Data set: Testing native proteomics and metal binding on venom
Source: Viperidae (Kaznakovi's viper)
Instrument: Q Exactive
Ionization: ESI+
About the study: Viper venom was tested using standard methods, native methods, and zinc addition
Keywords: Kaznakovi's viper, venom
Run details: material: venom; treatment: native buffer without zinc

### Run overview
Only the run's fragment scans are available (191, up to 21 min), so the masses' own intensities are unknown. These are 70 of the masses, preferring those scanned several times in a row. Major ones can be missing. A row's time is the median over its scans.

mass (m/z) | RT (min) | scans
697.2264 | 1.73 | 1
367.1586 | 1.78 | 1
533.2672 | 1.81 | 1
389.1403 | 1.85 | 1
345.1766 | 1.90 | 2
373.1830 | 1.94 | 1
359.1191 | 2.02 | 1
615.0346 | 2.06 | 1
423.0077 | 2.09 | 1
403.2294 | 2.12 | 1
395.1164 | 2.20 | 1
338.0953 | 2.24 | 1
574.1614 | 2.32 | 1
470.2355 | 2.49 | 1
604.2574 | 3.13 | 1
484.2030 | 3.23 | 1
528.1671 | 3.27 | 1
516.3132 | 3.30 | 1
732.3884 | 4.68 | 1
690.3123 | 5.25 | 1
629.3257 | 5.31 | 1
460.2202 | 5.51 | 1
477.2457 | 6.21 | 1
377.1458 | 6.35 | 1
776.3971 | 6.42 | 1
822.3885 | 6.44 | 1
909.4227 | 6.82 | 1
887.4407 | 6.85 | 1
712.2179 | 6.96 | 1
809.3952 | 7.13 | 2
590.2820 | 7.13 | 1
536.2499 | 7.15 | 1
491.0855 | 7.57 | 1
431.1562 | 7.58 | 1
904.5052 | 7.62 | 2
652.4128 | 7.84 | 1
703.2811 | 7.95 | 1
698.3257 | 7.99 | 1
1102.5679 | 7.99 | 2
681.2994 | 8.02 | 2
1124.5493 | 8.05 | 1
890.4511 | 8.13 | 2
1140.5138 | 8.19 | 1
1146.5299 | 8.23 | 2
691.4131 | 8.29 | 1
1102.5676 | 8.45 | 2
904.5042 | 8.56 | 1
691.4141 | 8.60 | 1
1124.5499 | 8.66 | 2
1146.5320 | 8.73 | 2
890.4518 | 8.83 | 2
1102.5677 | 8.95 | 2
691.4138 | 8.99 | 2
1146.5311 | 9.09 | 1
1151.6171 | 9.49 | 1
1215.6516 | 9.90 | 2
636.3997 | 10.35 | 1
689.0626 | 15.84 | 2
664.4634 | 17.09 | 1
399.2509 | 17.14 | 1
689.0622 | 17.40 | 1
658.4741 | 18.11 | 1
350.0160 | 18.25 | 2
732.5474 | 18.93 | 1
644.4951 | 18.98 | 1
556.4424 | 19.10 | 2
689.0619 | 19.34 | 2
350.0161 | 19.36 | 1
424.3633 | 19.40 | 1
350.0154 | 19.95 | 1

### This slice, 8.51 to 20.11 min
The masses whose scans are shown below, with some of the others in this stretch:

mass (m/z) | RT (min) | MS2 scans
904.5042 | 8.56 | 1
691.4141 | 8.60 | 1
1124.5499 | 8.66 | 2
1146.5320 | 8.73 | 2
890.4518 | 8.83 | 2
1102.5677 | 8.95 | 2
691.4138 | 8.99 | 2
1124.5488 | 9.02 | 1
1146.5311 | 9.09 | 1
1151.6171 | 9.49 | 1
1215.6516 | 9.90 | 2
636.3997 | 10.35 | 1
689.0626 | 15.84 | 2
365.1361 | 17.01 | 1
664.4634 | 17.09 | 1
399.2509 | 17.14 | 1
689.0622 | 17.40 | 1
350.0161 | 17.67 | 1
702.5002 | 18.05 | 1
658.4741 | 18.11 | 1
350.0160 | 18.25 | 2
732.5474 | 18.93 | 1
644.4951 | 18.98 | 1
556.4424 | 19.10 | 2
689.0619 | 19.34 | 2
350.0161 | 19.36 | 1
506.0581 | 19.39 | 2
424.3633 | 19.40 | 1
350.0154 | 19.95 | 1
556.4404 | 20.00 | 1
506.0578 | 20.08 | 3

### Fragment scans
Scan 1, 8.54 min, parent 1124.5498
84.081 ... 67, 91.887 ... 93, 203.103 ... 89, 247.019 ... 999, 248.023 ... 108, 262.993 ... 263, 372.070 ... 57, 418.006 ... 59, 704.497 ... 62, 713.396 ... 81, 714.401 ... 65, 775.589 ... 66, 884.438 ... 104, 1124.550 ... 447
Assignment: Ion C53H75N13NaO13+, likely [M+Na]+ of C53H75N13O13; structure open. This ion alone may not settle the call.
Assigned peaks:
- m/z 1124.550 precursor
- m/z 84.081 C5H10N+

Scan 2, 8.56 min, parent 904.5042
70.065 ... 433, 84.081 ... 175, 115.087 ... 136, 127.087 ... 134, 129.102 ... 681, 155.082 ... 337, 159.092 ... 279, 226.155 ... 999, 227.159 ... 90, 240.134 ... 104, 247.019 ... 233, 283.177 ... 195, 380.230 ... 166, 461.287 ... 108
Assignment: Ion C45H66N11O9+, likely [M+H]+ of C45H65N11O9; structure open. Likely class: Carboxylic acids and derivatives.
Assigned peaks:
- m/z 159.092 C10H11N2+
- m/z 155.082 C7H11N2O2+
- m/z 129.102 C6H13N2O+
- m/z 127.087 C6H11N2O+
- m/z 115.087 C5H11N2O+
- m/z 84.081 C5H10N+
- m/z 70.065 C4H8N+

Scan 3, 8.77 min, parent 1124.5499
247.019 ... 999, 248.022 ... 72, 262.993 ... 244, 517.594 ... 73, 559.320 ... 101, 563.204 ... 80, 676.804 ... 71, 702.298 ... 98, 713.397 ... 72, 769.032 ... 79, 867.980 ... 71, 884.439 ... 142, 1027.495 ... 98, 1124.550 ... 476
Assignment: Ion C53H75N13NaO13+, likely [M+Na]+ of C53H75N13O13; structure open. This ion alone may not settle the call.

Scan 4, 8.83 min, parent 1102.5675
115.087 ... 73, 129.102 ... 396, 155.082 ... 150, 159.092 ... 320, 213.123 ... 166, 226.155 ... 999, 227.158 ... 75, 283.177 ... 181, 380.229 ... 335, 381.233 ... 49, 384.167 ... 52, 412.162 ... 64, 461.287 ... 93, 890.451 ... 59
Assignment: Ion C53H76N13O13+, likely [M+H]+ of C53H75N13O13; structure open.
Assigned peaks:
- m/z 159.092 C10H11N2+
- m/z 155.082 C7H11N2O2+
- m/z 129.102 C6H13N2O+
- m/z 115.087 C5H11N2O+

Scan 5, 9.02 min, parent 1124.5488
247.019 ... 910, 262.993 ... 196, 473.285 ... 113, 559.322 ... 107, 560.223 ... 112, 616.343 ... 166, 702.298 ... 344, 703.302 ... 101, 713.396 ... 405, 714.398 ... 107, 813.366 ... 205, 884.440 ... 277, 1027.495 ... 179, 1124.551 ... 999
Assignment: Comes out with scan 4, and together they fit one molecule, C53H75N13O13, as [M+H]+ there and [M+Na]+ here. The ion is then C53H75N13NaO13+.

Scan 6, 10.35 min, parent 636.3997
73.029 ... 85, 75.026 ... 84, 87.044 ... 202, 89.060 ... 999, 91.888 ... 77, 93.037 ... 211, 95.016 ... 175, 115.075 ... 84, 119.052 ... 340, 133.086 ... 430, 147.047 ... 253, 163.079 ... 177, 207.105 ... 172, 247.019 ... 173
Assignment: Fragments with one fitting formula: 89.060 C4H9O2+, 87.044 C4H7O2+, 73.029 C3H5O2+. Possible markers: 89.060 (polyethylene glycol unit). No confident formula. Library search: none.

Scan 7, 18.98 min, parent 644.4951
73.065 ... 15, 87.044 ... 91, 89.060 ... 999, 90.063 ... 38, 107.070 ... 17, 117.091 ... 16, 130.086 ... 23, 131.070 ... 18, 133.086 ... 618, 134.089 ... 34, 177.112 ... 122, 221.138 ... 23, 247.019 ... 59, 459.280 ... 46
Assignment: Ion C32H70NO11+, likely [M+NH4]+ of C32H66O11; structure open. Likely class: Organooxygen compounds.
Ranked candidates for C32H66O11 [M+NH4]+:
- CCCCCCCCCCCCOCCOCCOCCOCCOCCOCCOCCOCCOCCOCCO: 0.37
- CC(C)CC(C)CC(CC(C)C)OCCOCCOCCOCCOCCOCCOCCOCCOCCOCCO: 0.06
- CCCCCCCCCCC(C)OCCOCCOCCOCCOCCOCCOCCOCCOCCOCCO (in silico): 0.04
- not listed: 0.53
Assigned peaks:
- m/z 459.280 C20H43O11+
- m/z 177.112 C8H17O4+
- m/z 133.086 C6H13O3+
- m/z 89.060 C4H9O2+
- m/z 87.044 C4H7O2+

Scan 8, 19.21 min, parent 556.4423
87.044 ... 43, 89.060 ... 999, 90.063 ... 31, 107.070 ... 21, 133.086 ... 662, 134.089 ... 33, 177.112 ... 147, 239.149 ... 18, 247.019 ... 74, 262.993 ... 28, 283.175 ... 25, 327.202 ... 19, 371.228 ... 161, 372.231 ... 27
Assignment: Likely Octaethylene glycol monododecyl ether, CCCCCCCCCCCCOCCOCCOCCOCCOCCOCCOCCOCCO or a close isomer (C28H58O9, [M+NH4]+).
Assigned peaks:
- m/z 371.228 C16H35O9+
- m/z 177.112 C8H17O4+
- m/z 133.086 C6H13O3+
- m/z 89.060 C4H9O2+
- m/z 87.044 C4H7O2+

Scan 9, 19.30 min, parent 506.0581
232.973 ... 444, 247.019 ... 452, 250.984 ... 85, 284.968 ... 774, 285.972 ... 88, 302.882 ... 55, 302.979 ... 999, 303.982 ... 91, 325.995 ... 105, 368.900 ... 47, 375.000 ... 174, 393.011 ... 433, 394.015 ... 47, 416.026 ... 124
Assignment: Mass differences fit C6H12O6 to 325.995, C8H13NO5 to 302.979. No confident formula. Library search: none.

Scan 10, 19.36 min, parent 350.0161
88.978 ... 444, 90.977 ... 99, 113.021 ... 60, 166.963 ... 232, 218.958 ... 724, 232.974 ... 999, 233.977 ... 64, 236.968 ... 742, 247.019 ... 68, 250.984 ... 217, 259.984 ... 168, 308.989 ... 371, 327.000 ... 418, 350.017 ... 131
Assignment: Reads as inorganic or metal-containing ion.

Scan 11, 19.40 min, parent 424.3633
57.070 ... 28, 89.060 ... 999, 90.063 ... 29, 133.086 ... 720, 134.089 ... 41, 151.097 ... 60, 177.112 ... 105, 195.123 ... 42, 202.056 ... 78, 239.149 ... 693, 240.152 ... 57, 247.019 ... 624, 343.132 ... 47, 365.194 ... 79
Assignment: Likely Laureth-5, CCCCCCCCCCCCOCCOCCOCCOCCOCCO or a close isomer (C22H46O6, [M+NH4]+).
Ranked candidates for C22H46O6 [M+NH4]+:
- Laureth-5, CCCCCCCCCCCCOCCOCCOCCOCCOCCO: 0.47
- CCCCCCCCCCC(C)OCCOCCOCCOCCOCCO: 0.17
- CCCCCCCCCC(CC)OCCOCCOCCOCCOCCO: 0.09
- CCCCCCCC(CCCC)OCCOCCOCCOCCOCCO: 0.04
- not listed: 0.23
Assigned peaks:
- m/z 239.149 C10H23O6+
- m/z 195.123 C8H19O5+
- m/z 151.097 C6H15O4+

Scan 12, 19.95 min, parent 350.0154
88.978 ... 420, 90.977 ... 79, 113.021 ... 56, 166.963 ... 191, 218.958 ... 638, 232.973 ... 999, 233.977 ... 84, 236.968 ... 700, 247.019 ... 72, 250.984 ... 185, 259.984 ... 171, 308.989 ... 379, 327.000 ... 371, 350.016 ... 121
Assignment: Reads as inorganic or metal-containing ion.

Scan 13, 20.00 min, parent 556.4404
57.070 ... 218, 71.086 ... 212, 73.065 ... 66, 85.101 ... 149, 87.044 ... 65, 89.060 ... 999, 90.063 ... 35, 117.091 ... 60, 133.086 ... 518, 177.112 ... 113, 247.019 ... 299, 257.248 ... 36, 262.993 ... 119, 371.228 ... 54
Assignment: Likely Octaethylene glycol monododecyl ether, CCCCCCCCCCCCOCCOCCOCCOCCOCCOCCOCCOCCO or a close isomer (C28H58O9, [M+NH4]+).
Assigned peaks:
- m/z 371.228 C16H35O9+
- m/z 177.112 C8H17O4+
- m/z 133.086 C6H13O3+
- m/z 117.091 C6H13O2+
- m/z 89.060 C4H9O2+
- m/z 87.044 C4H7O2+
- m/z 85.101 C6H13+
- m/z 73.065 C4H9O+
- m/z 71.086 C5H11+
- m/z 57.070 C4H9+

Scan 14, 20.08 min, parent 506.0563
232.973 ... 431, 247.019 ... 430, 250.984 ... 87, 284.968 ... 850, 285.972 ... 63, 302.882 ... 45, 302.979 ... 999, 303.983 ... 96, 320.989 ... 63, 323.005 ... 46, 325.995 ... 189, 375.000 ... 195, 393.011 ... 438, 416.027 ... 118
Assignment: Mass differences fit C6H12O6 to 325.995, C8H13NO5 to 302.979. No confident formula. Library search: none.

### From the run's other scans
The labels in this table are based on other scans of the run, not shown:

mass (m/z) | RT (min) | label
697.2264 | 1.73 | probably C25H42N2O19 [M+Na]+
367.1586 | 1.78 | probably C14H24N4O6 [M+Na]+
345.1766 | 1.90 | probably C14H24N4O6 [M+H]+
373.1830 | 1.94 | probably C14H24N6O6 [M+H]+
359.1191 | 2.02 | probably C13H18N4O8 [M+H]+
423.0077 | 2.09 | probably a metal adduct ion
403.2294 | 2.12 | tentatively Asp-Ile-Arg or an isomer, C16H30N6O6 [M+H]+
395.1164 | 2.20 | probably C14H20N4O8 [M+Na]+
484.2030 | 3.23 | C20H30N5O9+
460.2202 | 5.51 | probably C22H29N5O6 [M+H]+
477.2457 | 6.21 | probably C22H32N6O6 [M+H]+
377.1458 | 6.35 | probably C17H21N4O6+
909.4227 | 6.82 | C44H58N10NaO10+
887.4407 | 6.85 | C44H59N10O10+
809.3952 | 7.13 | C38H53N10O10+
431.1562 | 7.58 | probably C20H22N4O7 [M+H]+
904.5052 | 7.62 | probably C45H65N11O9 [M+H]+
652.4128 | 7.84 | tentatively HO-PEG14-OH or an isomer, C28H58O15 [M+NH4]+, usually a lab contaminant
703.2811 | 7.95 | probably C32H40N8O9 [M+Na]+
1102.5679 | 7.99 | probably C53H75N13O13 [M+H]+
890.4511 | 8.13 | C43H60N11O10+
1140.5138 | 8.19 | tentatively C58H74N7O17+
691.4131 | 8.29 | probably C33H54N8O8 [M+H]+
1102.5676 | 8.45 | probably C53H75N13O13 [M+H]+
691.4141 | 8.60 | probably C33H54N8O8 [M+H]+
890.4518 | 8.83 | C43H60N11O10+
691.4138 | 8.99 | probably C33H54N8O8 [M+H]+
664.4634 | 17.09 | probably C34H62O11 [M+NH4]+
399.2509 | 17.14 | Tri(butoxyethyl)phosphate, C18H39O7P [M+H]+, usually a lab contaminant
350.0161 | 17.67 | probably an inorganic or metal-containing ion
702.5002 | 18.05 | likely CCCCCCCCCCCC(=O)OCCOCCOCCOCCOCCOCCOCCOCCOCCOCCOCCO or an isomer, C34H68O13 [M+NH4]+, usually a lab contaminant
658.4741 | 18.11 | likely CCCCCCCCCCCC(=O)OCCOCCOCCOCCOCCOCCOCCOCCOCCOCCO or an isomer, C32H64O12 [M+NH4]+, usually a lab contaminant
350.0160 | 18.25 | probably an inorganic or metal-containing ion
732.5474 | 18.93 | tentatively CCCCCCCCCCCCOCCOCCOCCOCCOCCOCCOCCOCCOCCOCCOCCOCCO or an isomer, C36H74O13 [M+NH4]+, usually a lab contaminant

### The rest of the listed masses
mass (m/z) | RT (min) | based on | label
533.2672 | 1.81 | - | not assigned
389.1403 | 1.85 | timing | probably [M+2Na-H]+ of the molecule that gives 345.1766 (C14H24N4O6)
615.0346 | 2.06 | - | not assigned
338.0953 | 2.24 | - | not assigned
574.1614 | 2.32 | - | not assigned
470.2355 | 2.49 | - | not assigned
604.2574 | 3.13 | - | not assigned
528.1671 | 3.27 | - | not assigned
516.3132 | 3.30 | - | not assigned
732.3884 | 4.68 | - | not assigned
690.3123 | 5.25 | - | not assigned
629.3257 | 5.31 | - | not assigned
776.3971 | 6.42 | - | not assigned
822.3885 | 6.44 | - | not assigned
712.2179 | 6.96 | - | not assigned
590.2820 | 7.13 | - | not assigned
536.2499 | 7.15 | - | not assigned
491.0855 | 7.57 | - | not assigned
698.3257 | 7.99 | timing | probably [M+NH4]+ of the molecule that gives 703.2811 (C32H40N8O9)
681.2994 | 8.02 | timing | probably [M+H]+ of the molecule that gives 703.2811 (C32H40N8O9)
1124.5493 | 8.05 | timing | probably [M+Na]+ of the molecule that gives 1102.5679 (C53H75N13O13)
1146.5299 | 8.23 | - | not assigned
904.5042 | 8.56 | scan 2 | probably C45H65N11O9 [M+H]+
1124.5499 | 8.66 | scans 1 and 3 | probably C53H75N13O13 [M+Na]+
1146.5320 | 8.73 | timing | probably [M+2Na-H]+ of the molecule that gives 1124.5499 (C53H75N13O13)
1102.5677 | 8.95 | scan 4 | probably C53H75N13O13 [M+H]+
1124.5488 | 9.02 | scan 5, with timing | probably [M+Na]+ of the molecule that gives 1102.5677 (C53H75N13O13)
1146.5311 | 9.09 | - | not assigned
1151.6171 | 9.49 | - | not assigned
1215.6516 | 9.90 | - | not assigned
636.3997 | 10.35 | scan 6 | not assigned
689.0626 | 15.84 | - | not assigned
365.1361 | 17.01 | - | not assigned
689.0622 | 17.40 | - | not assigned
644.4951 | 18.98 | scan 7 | probably C32H66O11 [M+NH4]+
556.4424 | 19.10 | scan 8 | likely Octaethylene glycol monododecyl ether or an isomer, C28H58O9 [M+NH4]+, usually a lab contaminant
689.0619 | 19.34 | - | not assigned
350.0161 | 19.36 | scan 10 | probably an inorganic or metal-containing ion
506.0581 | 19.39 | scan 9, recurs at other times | not assigned (perhaps background, or a peak's tail)
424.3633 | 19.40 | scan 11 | likely Laureth-5 or an isomer, C22H46O6 [M+NH4]+, usually a lab contaminant
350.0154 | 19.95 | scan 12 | probably an inorganic or metal-containing ion
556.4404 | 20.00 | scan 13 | likely Octaethylene glycol monododecyl ether or an isomer, C28H58O9 [M+NH4]+, usually a lab contaminant
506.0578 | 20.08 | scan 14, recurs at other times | not assigned (perhaps background, or a peak's tail)

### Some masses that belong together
- At 1.90 min, 2 masses probably come from one molecule, C14H24N4O6: 345.1766 [M+H]+ and 389.1403 [M+2Na-H]+.
- At 7.95 min, 3 masses probably come from one molecule, C32H40N8O9: 703.2811 [M+Na]+, 681.2994 [M+H]+ and 698.3257 [M+NH4]+.
- At 7.99 min, 2 masses probably come from one molecule, C53H75N13O13: 1102.5679 [M+H]+ and 1124.5493 [M+Na]+.
- At 8.66 min, 2 masses probably come from one molecule, C53H75N13O13: 1124.5499 [M+Na]+ and 1146.5320 [M+2Na-H]+.
- At 8.95 min, 2 masses probably come from one molecule, C53H75N13O13: 1102.5677 [M+H]+ and 1124.5488 [M+Na]+.